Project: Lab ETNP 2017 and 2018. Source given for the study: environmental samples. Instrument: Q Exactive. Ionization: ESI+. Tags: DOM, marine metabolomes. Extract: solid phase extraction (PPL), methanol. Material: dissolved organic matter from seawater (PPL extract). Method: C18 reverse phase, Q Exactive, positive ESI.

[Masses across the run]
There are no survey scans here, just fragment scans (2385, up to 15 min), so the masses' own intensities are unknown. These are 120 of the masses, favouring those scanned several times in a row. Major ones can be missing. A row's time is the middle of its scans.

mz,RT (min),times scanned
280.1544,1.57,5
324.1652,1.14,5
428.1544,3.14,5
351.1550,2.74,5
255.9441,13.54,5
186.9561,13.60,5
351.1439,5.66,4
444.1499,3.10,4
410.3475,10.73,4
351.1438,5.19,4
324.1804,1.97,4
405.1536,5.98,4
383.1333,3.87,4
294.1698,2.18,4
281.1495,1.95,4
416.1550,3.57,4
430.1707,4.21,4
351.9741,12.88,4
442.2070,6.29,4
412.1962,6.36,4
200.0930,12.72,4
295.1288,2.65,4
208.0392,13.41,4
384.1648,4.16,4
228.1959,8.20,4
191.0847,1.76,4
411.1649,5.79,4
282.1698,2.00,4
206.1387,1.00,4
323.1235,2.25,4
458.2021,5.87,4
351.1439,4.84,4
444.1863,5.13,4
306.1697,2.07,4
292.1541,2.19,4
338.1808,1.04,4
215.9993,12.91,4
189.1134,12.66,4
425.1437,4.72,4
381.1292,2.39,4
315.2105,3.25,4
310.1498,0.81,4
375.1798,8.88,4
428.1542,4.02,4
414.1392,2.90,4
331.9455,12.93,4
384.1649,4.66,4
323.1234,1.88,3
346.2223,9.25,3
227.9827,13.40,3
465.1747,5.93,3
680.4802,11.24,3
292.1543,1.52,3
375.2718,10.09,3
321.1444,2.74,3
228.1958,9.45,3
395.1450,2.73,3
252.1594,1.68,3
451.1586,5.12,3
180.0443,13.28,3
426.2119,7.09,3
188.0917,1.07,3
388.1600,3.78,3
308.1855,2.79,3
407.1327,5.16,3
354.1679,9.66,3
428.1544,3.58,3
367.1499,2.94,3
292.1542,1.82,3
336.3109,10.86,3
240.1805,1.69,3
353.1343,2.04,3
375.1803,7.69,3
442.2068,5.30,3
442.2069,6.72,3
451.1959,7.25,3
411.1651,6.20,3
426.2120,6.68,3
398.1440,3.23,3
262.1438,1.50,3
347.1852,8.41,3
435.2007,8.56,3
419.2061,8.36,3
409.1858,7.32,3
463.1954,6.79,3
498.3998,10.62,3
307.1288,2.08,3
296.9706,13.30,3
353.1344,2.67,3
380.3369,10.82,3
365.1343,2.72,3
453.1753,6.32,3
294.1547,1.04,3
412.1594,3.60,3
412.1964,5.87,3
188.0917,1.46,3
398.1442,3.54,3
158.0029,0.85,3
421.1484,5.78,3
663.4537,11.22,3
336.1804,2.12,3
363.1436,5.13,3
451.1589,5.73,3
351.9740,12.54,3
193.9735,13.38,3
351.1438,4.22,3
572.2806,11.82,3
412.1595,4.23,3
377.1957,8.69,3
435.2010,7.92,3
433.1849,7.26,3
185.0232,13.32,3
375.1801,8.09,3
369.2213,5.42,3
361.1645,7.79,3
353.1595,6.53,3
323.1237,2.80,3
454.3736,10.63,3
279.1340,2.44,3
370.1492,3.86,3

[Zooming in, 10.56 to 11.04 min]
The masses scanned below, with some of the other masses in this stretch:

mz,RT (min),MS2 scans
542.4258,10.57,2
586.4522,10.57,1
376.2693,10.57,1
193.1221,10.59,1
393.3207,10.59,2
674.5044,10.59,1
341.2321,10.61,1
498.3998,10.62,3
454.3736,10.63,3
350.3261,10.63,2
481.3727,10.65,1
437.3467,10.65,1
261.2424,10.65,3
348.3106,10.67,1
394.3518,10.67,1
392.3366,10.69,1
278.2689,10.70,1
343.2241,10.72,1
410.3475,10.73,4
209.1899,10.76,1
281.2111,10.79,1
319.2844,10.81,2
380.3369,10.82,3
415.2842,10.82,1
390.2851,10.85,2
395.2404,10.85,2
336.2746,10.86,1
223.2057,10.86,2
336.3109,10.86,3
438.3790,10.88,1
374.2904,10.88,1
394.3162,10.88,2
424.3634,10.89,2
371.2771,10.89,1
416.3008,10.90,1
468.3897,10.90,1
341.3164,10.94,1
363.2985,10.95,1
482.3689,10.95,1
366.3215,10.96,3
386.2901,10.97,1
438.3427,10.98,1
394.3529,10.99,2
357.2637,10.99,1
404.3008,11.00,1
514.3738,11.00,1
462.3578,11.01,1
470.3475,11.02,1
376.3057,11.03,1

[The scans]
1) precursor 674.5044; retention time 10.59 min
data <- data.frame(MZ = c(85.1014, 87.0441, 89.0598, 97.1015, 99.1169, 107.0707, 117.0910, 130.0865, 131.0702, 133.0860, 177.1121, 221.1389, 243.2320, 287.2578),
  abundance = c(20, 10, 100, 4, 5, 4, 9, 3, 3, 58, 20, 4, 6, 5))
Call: Tentatively CCCCCCCCCCCOCCOCCOCCOCCOCCOCCOCCOCCOCCOCCOCCO or a related isomer (C33H68O12, [M+NH4]+).
Assigned peaks:
- 287.2578 = C17H35O3+
- 243.2320 = C15H31O2+
- 177.1121 = C8H17O4+
- 133.0860 = C6H13O3+
- 117.0910 = C6H13O2+
- 99.1169 = C7H15+
- 89.0598 = C4H9O2+
- 87.0441 = C4H7O2+
- 85.1014 = C6H13+

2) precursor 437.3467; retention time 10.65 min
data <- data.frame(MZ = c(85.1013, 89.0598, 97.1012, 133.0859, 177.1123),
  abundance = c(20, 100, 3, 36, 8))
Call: Tentatively CCCCCCCCCCCOCCOCCOCCOCCOCCOCCO or a related isomer (C23H48O7, [M+H]+). Likely class: Organooxygen compounds.
Assigned peaks:
- 177.1123 = C8H17O4+
- 133.0859 = C6H13O3+
- 89.0598 = C4H9O2+
- 85.1013 = C6H13+

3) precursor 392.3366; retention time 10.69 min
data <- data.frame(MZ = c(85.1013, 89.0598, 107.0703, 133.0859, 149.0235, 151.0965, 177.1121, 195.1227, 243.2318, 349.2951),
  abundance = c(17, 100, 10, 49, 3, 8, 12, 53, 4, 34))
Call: Ion formula probably C21H46NO5+.
Assigned peaks:
- 349.2951 = C19H41O5+
- 243.2318 = C15H31O2+
- 195.1227 = C8H19O5+
- 151.0965 = C6H15O4+
- 107.0703 = C4H11O3+
- 85.1013 = C6H13+

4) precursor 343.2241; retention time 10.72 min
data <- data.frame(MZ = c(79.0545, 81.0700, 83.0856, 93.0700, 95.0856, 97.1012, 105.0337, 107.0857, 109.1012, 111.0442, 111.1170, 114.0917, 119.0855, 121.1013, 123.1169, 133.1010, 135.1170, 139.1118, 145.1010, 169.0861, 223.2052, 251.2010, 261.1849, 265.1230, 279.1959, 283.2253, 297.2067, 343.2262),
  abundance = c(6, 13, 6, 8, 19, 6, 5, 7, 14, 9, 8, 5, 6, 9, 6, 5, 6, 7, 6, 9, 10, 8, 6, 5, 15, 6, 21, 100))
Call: Ion formula probably C17H36KO4+. This ion alone may not settle the call.
Assigned peaks:
- 343.2262 = C17H36KO4+ (precursor)
- 223.2052 = C15H27O+
- 139.1118 = C9H15O+
- 135.1170 = C10H15+
- 133.1010 = C10H13+
- 123.1169 = C9H15+
- 121.1013 = C9H13+
- 119.0855 = C9H11+
- 111.1170 = C8H15+
- 109.1012 = C8H13+
- 107.0857 = C8H11+
- 97.1012 = C7H13+
- 95.0856 = C7H11+
- 93.0700 = C7H9+
- 83.0856 = C6H11+
- 81.0700 = C6H9+
- 79.0545 = C6H7+

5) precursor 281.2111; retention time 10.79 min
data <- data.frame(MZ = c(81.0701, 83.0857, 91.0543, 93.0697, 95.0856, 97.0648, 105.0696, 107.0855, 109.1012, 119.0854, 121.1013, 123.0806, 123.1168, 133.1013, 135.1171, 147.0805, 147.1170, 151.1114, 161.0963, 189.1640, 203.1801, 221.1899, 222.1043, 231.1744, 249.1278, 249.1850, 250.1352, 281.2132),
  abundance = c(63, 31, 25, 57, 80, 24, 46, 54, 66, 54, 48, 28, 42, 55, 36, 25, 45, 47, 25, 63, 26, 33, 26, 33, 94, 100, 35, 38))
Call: Ion formula C17H29O3+; adduct and structure open.
Assigned peaks:
- 281.2132 = C17H29O3+ (precursor)
- 249.1850 = C16H25O2+
- 231.1744 = C16H23O+
- 221.1899 = C15H25O+
- 203.1801 = C15H23+
- 189.1640 = C14H21+
- 151.1114 = C10H15O+
- 147.1170 = C11H15+
- 147.0805 = C10H11O+
- 135.1171 = C10H15+
- 133.1013 = C10H13+
- 123.1168 = C9H15+
- 123.0806 = C8H11O+
- 121.1013 = C9H13+
- 119.0854 = C9H11+
- 109.1012 = C8H13+
- 107.0855 = C8H11+
- 105.0696 = C8H9+
- 97.0648 = C6H9O+
- 95.0856 = C7H11+
- 93.0697 = C7H9+
- 91.0543 = C7H7+
- 83.0857 = C6H11+
- 81.0701 = C6H9+

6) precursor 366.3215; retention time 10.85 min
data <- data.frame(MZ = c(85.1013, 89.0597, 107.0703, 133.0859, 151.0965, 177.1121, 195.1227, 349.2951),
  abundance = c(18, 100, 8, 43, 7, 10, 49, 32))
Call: Likely formula C19H40O5 ([M+NH4]+, ion C19H44NO5+).
Assigned peaks:
- 349.2951 = C19H41O5+
- 195.1227 = C8H19O5+
- 151.0965 = C6H15O4+
- 107.0703 = C4H11O3+
- 85.1013 = C6H13+
Candidates for C19H40O5 [M+NH4]+, with the chance of each:
- 2-[2-[2-(2-undecoxyethoxy)ethoxy]ethoxy]ethanol, CCCCCCCCCCCOCCOCCOCCOCCO: 0.49
- not listed: 0.51

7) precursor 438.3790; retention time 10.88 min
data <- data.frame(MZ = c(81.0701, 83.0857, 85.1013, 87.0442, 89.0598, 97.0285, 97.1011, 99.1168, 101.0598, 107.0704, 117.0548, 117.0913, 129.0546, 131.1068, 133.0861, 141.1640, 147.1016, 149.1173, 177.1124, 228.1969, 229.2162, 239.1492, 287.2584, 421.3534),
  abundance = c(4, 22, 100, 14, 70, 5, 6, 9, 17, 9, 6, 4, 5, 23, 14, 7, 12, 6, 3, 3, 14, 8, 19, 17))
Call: Likely formula C23H48O6 ([M+NH4]+, ion C23H52NO6+). Likely class: Organooxygen compounds.
Assigned peaks:
- 421.3534 = C23H49O6+
- 239.1492 = C10H23O6+
- 229.2162 = C14H29O2+
- 149.1173 = C7H17O3+
- 147.1016 = C7H15O3+
- 141.1640 = C10H21+
- 131.1068 = C7H15O2+
- 129.0546 = C6H9O3+
- 117.0913 = C6H13O2+
- 117.0548 = C5H9O3+
- 107.0704 = C4H11O3+
- 101.0598 = C5H9O2+
- 99.1168 = C7H15+
- 97.1011 = C7H13+
- 97.0285 = C5H5O2+
- 87.0442 = C4H7O2+
- 85.1013 = C6H13+
- 83.0857 = C6H11+

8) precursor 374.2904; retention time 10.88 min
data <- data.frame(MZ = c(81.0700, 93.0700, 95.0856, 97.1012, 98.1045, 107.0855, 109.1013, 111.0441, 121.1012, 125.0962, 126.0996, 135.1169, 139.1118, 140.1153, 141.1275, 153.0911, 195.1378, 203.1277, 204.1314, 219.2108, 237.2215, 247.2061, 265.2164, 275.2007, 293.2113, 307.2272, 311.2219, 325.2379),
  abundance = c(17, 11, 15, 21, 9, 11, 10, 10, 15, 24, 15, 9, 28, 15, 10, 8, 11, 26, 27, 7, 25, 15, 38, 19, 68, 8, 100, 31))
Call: Likely formula C20H36O5 ([M+NH4]+, ion C20H40NO5+).
Assigned peaks:
- 325.2379 = C19H33O4+
- 311.2219 = C18H31O4+
- 307.2272 = C19H31O3+
- 293.2113 = C18H29O3+
- 275.2007 = C18H27O2+
- 265.2164 = C17H29O2+
- 247.2061 = C17H27O+
- 237.2215 = C16H29O+
- 203.1277 = C10H19O4+
- 195.1378 = C12H19O2+
- 153.0911 = C9H13O2+
- 141.1275 = C9H17O+
- 139.1118 = C9H15O+
- 135.1169 = C10H15+
- 125.0962 = C8H13O+
- 121.1012 = C9H13+
- 111.0441 = C6H7O2+
- 109.1013 = C8H13+
- 107.0855 = C8H11+
- 97.1012 = C7H13+
- 95.0856 = C7H11+
- 93.0700 = C7H9+
- 81.0700 = C6H9+

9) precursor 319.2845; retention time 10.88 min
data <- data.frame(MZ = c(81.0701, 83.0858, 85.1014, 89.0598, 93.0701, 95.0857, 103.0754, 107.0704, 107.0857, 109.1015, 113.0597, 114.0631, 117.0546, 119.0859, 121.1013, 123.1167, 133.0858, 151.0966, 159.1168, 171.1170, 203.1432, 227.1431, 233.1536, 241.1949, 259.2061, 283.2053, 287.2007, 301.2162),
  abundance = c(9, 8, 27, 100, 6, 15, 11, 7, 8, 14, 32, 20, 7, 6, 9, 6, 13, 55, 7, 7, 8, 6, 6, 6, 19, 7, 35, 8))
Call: Likely formula C18H38O4 ([M+H]+, ion C18H39O4+). A better scan would help confirm this.
Assigned peaks:
- 151.0966 = C6H15O4+
- 123.1167 = C9H15+
- 121.1013 = C9H13+
- 119.0859 = C9H11+
- 117.0546 = C5H9O3+
- 113.0597 = C6H9O2+
- 109.1015 = C8H13+
- 107.0857 = C8H11+
- 107.0704 = C4H11O3+
- 103.0754 = C5H11O2+
- 95.0857 = C7H11+
- 93.0701 = C7H9+
- 85.1014 = C6H13+
- 83.0858 = C6H11+
- 81.0701 = C6H9+
Candidates for C18H38O4 [M+H]+, with the chance of each:
- Triethylene Glycol Monododecyl Ether, CCCCCCCCCCCCOCCOCCOCCO: 0.16
- 2-[2-[2-(3-methylundecoxy)ethoxy]ethoxy]ethanol, CCCCCCCCC(C)CCOCCOCCOCCO: 0.03
- not listed: 0.81

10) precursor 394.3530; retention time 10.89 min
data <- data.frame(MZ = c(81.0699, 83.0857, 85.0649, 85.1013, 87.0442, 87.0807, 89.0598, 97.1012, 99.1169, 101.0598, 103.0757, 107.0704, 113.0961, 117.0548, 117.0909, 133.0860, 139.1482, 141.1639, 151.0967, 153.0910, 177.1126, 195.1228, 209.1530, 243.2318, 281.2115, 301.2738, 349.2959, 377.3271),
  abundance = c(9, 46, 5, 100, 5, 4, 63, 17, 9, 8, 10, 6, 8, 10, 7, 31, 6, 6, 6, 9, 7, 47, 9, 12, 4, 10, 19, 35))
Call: Likely formula C21H44O5 ([M+NH4]+, ion C21H48NO5+).
Assigned peaks:
- 377.3271 = C21H45O5+
- 349.2959 = C19H41O5+
- 301.2738 = C18H37O3+
- 209.1530 = C13H21O2+
- 195.1228 = C8H19O5+
- 153.0910 = C9H13O2+
- 151.0967 = C6H15O4+
- 141.1639 = C10H21+
- 139.1482 = C10H19+
- 117.0909 = C6H13O2+
- 117.0548 = C5H9O3+
- 113.0961 = C7H13O+
- 107.0704 = C4H11O3+
- 103.0757 = C5H11O2+
- 101.0598 = C5H9O2+
- 99.1169 = C7H15+
- 97.1012 = C7H13+
- 87.0807 = C5H11O+
- 87.0442 = C4H7O2+
- 85.1013 = C6H13+
- 85.0649 = C5H9O+
- 83.0857 = C6H11+
- 81.0699 = C6H9+
Candidates for C21H44O5 [M+NH4]+, with the chance of each:
- 2-[2-[2-(2-tridecoxyethoxy)ethoxy]ethoxy]ethanol, CCCCCCCCCCCCCOCCOCCOCCOCCO: 0.27
- CCCCCCCCCCCCOCCCOCCOCCOCCO (in silico): 0.04
- not listed: 0.69

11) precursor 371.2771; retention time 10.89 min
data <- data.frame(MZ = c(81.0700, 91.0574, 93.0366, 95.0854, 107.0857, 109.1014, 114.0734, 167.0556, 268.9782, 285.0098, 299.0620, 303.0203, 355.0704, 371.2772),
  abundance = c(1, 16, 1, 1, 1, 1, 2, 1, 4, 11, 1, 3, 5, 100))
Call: Ion formula C19H40NaO5+; adduct and structure open. This ion alone may not settle the call.

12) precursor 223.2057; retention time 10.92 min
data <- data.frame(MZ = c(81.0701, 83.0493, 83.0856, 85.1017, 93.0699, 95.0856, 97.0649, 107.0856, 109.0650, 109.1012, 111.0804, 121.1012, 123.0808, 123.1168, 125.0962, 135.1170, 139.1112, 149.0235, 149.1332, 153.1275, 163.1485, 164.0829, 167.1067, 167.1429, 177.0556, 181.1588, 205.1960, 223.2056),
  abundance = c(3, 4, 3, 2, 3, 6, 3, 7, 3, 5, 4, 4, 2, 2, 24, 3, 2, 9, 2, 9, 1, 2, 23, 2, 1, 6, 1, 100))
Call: Likely formula C15H26O ([M+H]+, ion C15H27O+).
Assigned peaks:
- 223.2056 = C15H27O+ (precursor)
- 205.1960 = C15H25+
- 181.1588 = C12H21O+
- 167.1429 = C11H19O+
- 163.1485 = C12H19+
- 153.1275 = C10H17O+
- 149.1332 = C11H17+
- 139.1112 = C9H15O+
- 135.1170 = C10H15+
- 125.0962 = C8H13O+
- 123.1168 = C9H15+
- 123.0808 = C8H11O+
- 121.1012 = C9H13+
- 111.0804 = C7H11O+
- 109.1012 = C8H13+
- 109.0650 = C7H9O+
- 107.0856 = C8H11+
- 97.0649 = C6H9O+
- 95.0856 = C7H11+
- 93.0699 = C7H9+
- 85.1017 = C6H13+
- 83.0856 = C6H11+
- 83.0493 = C5H7O+
- 81.0701 = C6H9+

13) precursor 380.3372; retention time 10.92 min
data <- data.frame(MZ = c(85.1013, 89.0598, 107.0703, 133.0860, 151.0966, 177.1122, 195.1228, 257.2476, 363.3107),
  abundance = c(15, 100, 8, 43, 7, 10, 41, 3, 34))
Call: Likely 3,6,9,12-Tetraoxatetracosan-1-ol, CCCCCCCCCCCCOCCOCCOCCOCCO or a close isomer (C20H42O5, [M+NH4]+).
Assigned peaks:
- 363.3107 = C20H43O5+
- 195.1228 = C8H19O5+
- 151.0966 = C6H15O4+
- 107.0703 = C4H11O3+
- 85.1013 = C6H13+

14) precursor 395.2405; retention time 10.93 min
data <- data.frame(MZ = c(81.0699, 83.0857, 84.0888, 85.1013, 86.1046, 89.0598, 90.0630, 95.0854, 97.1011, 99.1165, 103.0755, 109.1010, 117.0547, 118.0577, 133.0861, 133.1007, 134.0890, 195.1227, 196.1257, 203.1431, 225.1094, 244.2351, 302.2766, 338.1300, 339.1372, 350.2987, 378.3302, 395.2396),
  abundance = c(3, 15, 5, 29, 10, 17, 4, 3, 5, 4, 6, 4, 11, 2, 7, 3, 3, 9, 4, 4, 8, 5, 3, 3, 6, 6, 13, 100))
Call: Likely formula C20H36O6 ([M+Na]+, ion C20H36NaO6+).
Assigned peaks:
- 395.2396 = C20H36NaO6+ (precursor)
- 225.1094 = C10H18NaO4+
- 203.1431 = C14H19O+
- 195.1227 = C8H19O5+
- 133.1007 = C10H13+
- 133.0861 = C6H13O3+
- 117.0547 = C5H9O3+
- 109.1010 = C8H13+
- 103.0755 = C5H11O2+
- 99.1165 = C7H15+
- 97.1011 = C7H13+
- 95.0854 = C7H11+
- 89.0598 = C4H9O2+
- 85.1013 = C6H13+
- 83.0857 = C6H11+
- 81.0699 = C6H9+

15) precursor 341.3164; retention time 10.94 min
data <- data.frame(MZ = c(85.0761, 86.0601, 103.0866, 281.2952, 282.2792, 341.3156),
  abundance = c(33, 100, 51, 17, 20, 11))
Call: Likely formula C20H40N2O2 ([M+H]+, ion C20H41N2O2+).
Assigned peaks:
- 341.3156 = C20H41N2O2+ (precursor)
- 282.2792 = C18H36NO+
- 281.2952 = C18H37N2+
- 103.0866 = C4H11N2O+
- 86.0601 = C4H8NO+
- 85.0761 = C4H9N2+
Candidates for C20H40N2O2 [M+H]+, with the chance of each:
- CCCCCCCCCCCCCCCC(=O)NCCNC(C)=O (in silico): 0.20
- not listed: 0.80

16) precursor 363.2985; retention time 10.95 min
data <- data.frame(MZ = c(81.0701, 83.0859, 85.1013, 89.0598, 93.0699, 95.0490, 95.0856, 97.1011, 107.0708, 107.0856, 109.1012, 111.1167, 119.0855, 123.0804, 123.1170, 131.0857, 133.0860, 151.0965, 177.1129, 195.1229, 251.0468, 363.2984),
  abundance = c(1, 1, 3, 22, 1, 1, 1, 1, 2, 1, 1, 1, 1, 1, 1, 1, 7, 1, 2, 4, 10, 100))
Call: Appears at about the same time as scan 15, and the two masses fit one molecule, C20H40N2O2, as [M+H]+ there and [M+Na]+ here. So this ion is probably C20H40N2NaO2+.
Assigned peaks:
- 363.2984 = C20H40N2NaO2+ (precursor)
- 123.0804 = C8H11O+
- 97.1011 = C7H13+
- 95.0856 = C7H11+
- 95.0490 = C6H7O+
- 93.0699 = C7H9+
- 85.1013 = C6H13+
- 81.0701 = C6H9+

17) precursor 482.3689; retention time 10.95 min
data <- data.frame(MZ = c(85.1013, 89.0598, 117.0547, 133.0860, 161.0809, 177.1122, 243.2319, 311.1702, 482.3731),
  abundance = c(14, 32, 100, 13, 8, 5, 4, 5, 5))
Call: Likely formula C24H48O8 ([M+NH4]+, ion C24H52NO8+). Likely class: Carboxylic acids and derivatives.
Assigned peaks:
- 482.3731 = C24H52NO8+ (precursor)
- 311.1702 = C13H27O8+
- 243.2319 = C15H31O2+
- 177.1122 = C8H17O4+
- 161.0809 = C7H13O4+
- 133.0860 = C6H13O3+
- 117.0547 = C5H9O3+
- 89.0598 = C4H9O2+
- 85.1013 = C6H13+
Candidates for C24H48O8 [M+NH4]+, with the chance of each:
- CCCCCCCCCCCOCCOCCOCCOCCOCCOCC(=O)OC (in silico): 0.17
- not listed: 0.83

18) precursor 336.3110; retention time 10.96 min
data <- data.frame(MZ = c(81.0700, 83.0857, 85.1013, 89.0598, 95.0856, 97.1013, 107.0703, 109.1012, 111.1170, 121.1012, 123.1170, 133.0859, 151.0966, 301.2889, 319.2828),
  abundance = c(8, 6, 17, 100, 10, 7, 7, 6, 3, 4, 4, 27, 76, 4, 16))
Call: Elutes with scan 9, and together they fit one molecule, C18H38O4, as [M+H]+ there and [M+NH4]+ here. Likely Triethylene Glycol Monododecyl Ether, CCCCCCCCCCCCOCCOCCOCCO or a close isomer (C18H38O4, [M+NH4]+).
Assigned peaks:
- 151.0966 = C6H15O4+
- 109.1012 = C8H13+
- 107.0703 = C4H11O3+
- 97.1013 = C7H13+
- 95.0856 = C7H11+
- 85.1013 = C6H13+
- 83.0857 = C6H11+
- 81.0700 = C6H9+

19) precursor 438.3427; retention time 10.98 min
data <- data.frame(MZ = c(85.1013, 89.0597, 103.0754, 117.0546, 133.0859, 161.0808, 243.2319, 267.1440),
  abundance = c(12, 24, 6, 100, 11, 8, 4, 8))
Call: Likely formula C22H44O7 ([M+NH4]+, ion C22H48NO7+).
Assigned peaks:
- 267.1440 = C11H23O7+
- 161.0808 = C7H13O4+
- 133.0859 = C6H13O3+
- 117.0546 = C5H9O3+
- 103.0754 = C5H11O2+
- 89.0597 = C4H9O2+
- 85.1013 = C6H13+
Candidates for C22H44O7 [M+NH4]+, with the chance of each:
- CCCCCCCCCCCOCCOCCOCCOCCOCC(=O)OC (in silico): 0.17
- not listed: 0.83

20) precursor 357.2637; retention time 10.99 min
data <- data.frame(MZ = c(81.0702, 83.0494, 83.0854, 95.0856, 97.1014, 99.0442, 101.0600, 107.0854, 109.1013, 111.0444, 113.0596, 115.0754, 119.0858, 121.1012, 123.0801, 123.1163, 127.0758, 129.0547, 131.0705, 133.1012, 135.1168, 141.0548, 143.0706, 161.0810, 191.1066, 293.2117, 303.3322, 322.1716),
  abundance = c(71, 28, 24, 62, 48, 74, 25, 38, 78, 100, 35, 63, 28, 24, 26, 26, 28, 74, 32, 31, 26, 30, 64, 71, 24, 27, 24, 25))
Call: Likely formula C20H36O5 ([M+H]+, ion C20H37O5+).
Assigned peaks:
- 293.2117 = C18H29O3+
- 191.1066 = C12H15O2+
- 161.0810 = C7H13O4+
- 143.0706 = C7H11O3+
- 141.0548 = C7H9O3+
- 135.1168 = C10H15+
- 133.1012 = C10H13+
- 131.0705 = C6H11O3+
- 129.0547 = C6H9O3+
- 127.0758 = C7H11O2+
- 123.1163 = C9H15+
- 123.0801 = C8H11O+
- 121.1012 = C9H13+
- 119.0858 = C9H11+
- 115.0754 = C6H11O2+
- 113.0596 = C6H9O2+
- 111.0444 = C6H7O2+
- 109.1013 = C8H13+
- 107.0854 = C8H11+
- 101.0600 = C5H9O2+
- 99.0442 = C5H7O2+
- 97.1014 = C7H13+
- 95.0856 = C7H11+
- 83.0854 = C6H11+
- 83.0494 = C5H7O+
- 81.0702 = C6H9+

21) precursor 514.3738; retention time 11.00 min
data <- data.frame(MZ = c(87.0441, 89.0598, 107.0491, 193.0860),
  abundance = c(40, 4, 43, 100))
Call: Ion formula C28H52NO7+; adduct and structure open.
Assigned peaks:
- 193.0860 = C11H13O3+
- 107.0491 = C7H7O+
- 87.0441 = C4H7O2+

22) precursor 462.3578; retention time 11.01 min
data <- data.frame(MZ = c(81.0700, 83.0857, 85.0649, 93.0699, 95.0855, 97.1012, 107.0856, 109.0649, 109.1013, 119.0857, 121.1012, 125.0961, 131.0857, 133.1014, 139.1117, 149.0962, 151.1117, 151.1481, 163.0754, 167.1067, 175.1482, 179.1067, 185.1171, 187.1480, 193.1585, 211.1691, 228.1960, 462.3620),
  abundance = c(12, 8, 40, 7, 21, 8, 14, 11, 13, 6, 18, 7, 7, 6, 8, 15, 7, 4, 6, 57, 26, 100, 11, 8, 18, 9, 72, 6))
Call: Ion formula probably C28H48NO4+.
Assigned peaks:
- 462.3620 = C28H48NO4+ (precursor)
- 228.1960 = C13H26NO2+
- 211.1691 = C13H23O2+
- 193.1585 = C13H21O+
- 187.1480 = C14H19+
- 185.1171 = C10H17O3+
- 179.1067 = C11H15O2+
- 175.1482 = C13H19+
- 167.1067 = C10H15O2+
- 163.0754 = C10H11O2+
- 151.1481 = C11H19+
- 151.1117 = C10H15O+
- 149.0962 = C10H13O+
- 139.1117 = C9H15O+
- 133.1014 = C10H13+
- 131.0857 = C10H11+
- 125.0961 = C8H13O+
- 121.1012 = C9H13+
- 119.0857 = C9H11+
- 109.1013 = C8H13+
- 109.0649 = C7H9O+
- 107.0856 = C8H11+
- 97.1012 = C7H13+
- 95.0855 = C7H11+
- 93.0699 = C7H9+
- 85.0649 = C5H9O+
- 83.0857 = C6H11+
- 81.0700 = C6H9+

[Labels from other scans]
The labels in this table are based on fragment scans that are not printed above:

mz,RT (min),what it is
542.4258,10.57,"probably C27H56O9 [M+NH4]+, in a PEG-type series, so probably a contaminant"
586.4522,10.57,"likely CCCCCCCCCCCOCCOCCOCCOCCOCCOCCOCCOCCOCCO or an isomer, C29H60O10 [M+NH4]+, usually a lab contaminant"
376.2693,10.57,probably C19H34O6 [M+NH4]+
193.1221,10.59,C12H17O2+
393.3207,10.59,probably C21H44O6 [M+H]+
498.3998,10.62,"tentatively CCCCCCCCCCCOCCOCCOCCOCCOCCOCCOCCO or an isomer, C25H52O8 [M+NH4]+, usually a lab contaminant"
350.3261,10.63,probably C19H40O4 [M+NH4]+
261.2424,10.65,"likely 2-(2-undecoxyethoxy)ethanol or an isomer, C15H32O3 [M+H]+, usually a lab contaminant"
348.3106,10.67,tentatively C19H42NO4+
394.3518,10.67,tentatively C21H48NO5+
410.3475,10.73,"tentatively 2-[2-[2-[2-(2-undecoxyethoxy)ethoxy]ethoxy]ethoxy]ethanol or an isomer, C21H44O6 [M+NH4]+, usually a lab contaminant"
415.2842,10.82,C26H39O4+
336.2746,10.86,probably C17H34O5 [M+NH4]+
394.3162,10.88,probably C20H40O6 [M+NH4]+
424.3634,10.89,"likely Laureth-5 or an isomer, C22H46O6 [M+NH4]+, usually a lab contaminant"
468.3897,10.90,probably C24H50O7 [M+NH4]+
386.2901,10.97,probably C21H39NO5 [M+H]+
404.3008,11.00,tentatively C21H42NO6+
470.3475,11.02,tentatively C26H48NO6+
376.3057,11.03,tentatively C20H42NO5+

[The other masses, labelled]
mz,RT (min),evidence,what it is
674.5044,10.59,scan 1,"tentatively CCCCCCCCCCCOCCOCCOCCOCCOCCOCCOCCOCCOCCOCCOCCO or an isomer, C33H68O12 [M+NH4]+, usually a lab contaminant"
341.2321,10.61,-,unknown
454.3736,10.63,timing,"probably [M+NH4]+ of the molecule that gives 437.3467 (tentatively CCCCCCCCCCCOCCOCCOCCOCCOCCOCCO or an isomer), usually a lab contaminant"
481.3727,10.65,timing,"probably [M+H]+ of the molecule that gives 498.3998 (tentatively CCCCCCCCCCCOCCOCCOCCOCCOCCOCCOCCO or an isomer), usually a lab contaminant"
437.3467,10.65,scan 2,"tentatively CCCCCCCCCCCOCCOCCOCCOCCOCCOCCO or an isomer, C23H48O7 [M+H]+, usually a lab contaminant"
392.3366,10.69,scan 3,tentatively C21H46NO5+
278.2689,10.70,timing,"probably [M+NH4]+ of the molecule that gives 261.2424 (likely 2-(2-undecoxyethoxy)ethanol or an isomer), usually a lab contaminant"
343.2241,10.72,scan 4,tentatively C17H36KO4+
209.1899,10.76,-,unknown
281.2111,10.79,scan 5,C17H29O3+
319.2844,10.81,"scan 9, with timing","probably [M+H]+ of the molecule that gives 336.3109 (likely Triethylene Glycol Monododecyl Ether or an isomer), usually a lab contaminant"
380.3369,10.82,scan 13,"likely 3,6,9,12-Tetraoxatetracosan-1-ol or an isomer, C20H42O5 [M+NH4]+, usually a lab contaminant"
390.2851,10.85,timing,probably [M+NH4]+ of the molecule that gives 395.2404 (C20H36O6)
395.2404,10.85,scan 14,probably C20H36O6 [M+Na]+
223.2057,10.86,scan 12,probably C15H26O [M+H]+
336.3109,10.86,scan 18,"likely Triethylene Glycol Monododecyl Ether or an isomer, C18H38O4 [M+NH4]+, usually a lab contaminant"
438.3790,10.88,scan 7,probably C23H48O6 [M+NH4]+
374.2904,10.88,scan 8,probably C20H36O5 [M+NH4]+
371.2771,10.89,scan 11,probably C19H40NaO5+
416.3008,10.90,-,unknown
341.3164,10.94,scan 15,probably C20H40N2O2 [M+H]+
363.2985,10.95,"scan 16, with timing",probably [M+Na]+ of the molecule that gives 341.3164 (C20H40N2O2)
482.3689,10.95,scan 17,probably C24H48O8 [M+NH4]+
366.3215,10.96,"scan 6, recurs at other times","probably C19H40O5 [M+NH4]+ (perhaps background, or a peak's tail)"
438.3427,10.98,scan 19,probably C22H44O7 [M+NH4]+
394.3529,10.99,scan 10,probably C21H44O5 [M+NH4]+
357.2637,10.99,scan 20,probably C20H36O5 [M+H]+
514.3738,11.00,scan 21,C28H52NO7+
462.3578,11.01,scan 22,tentatively C28H48NO4+

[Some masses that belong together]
- At 10.62 min, 2 masses probably come from one molecule, tentatively CCCCCCCCCCCOCCOCCOCCOCCOCCOCCOCCO or an isomer (C25H52O8), usually a lab contaminant: 498.3998 [M+NH4]+ and 481.3727 [M+H]+.
- At 10.65 min, 2 masses probably come from one molecule, tentatively CCCCCCCCCCCOCCOCCOCCOCCOCCOCCO or an isomer (C23H48O7), usually a lab contaminant: 437.3467 [M+H]+ and 454.3736 [M+NH4]+.
- At 10.65 min, 2 masses probably come from one molecule, likely 2-(2-undecoxyethoxy)ethanol or an isomer (C15H32O3), usually a lab contaminant: 261.2424 [M+H]+ and 278.2689 [M+NH4]+.
- At 10.85 min, 2 masses probably come from one molecule, C20H36O6: 395.2404 [M+Na]+ and 390.2851 [M+NH4]+.
- At 10.86 min, 2 masses probably come from one molecule, likely Triethylene Glycol Monododecyl Ether or an isomer (C18H38O4), usually a lab contaminant: 336.3109 [M+NH4]+ and 319.2844 [M+H]+.
- At 10.94 min, 2 masses probably come from one molecule, C20H40N2O2: 341.3164 [M+H]+ and 363.2985 [M+Na]+.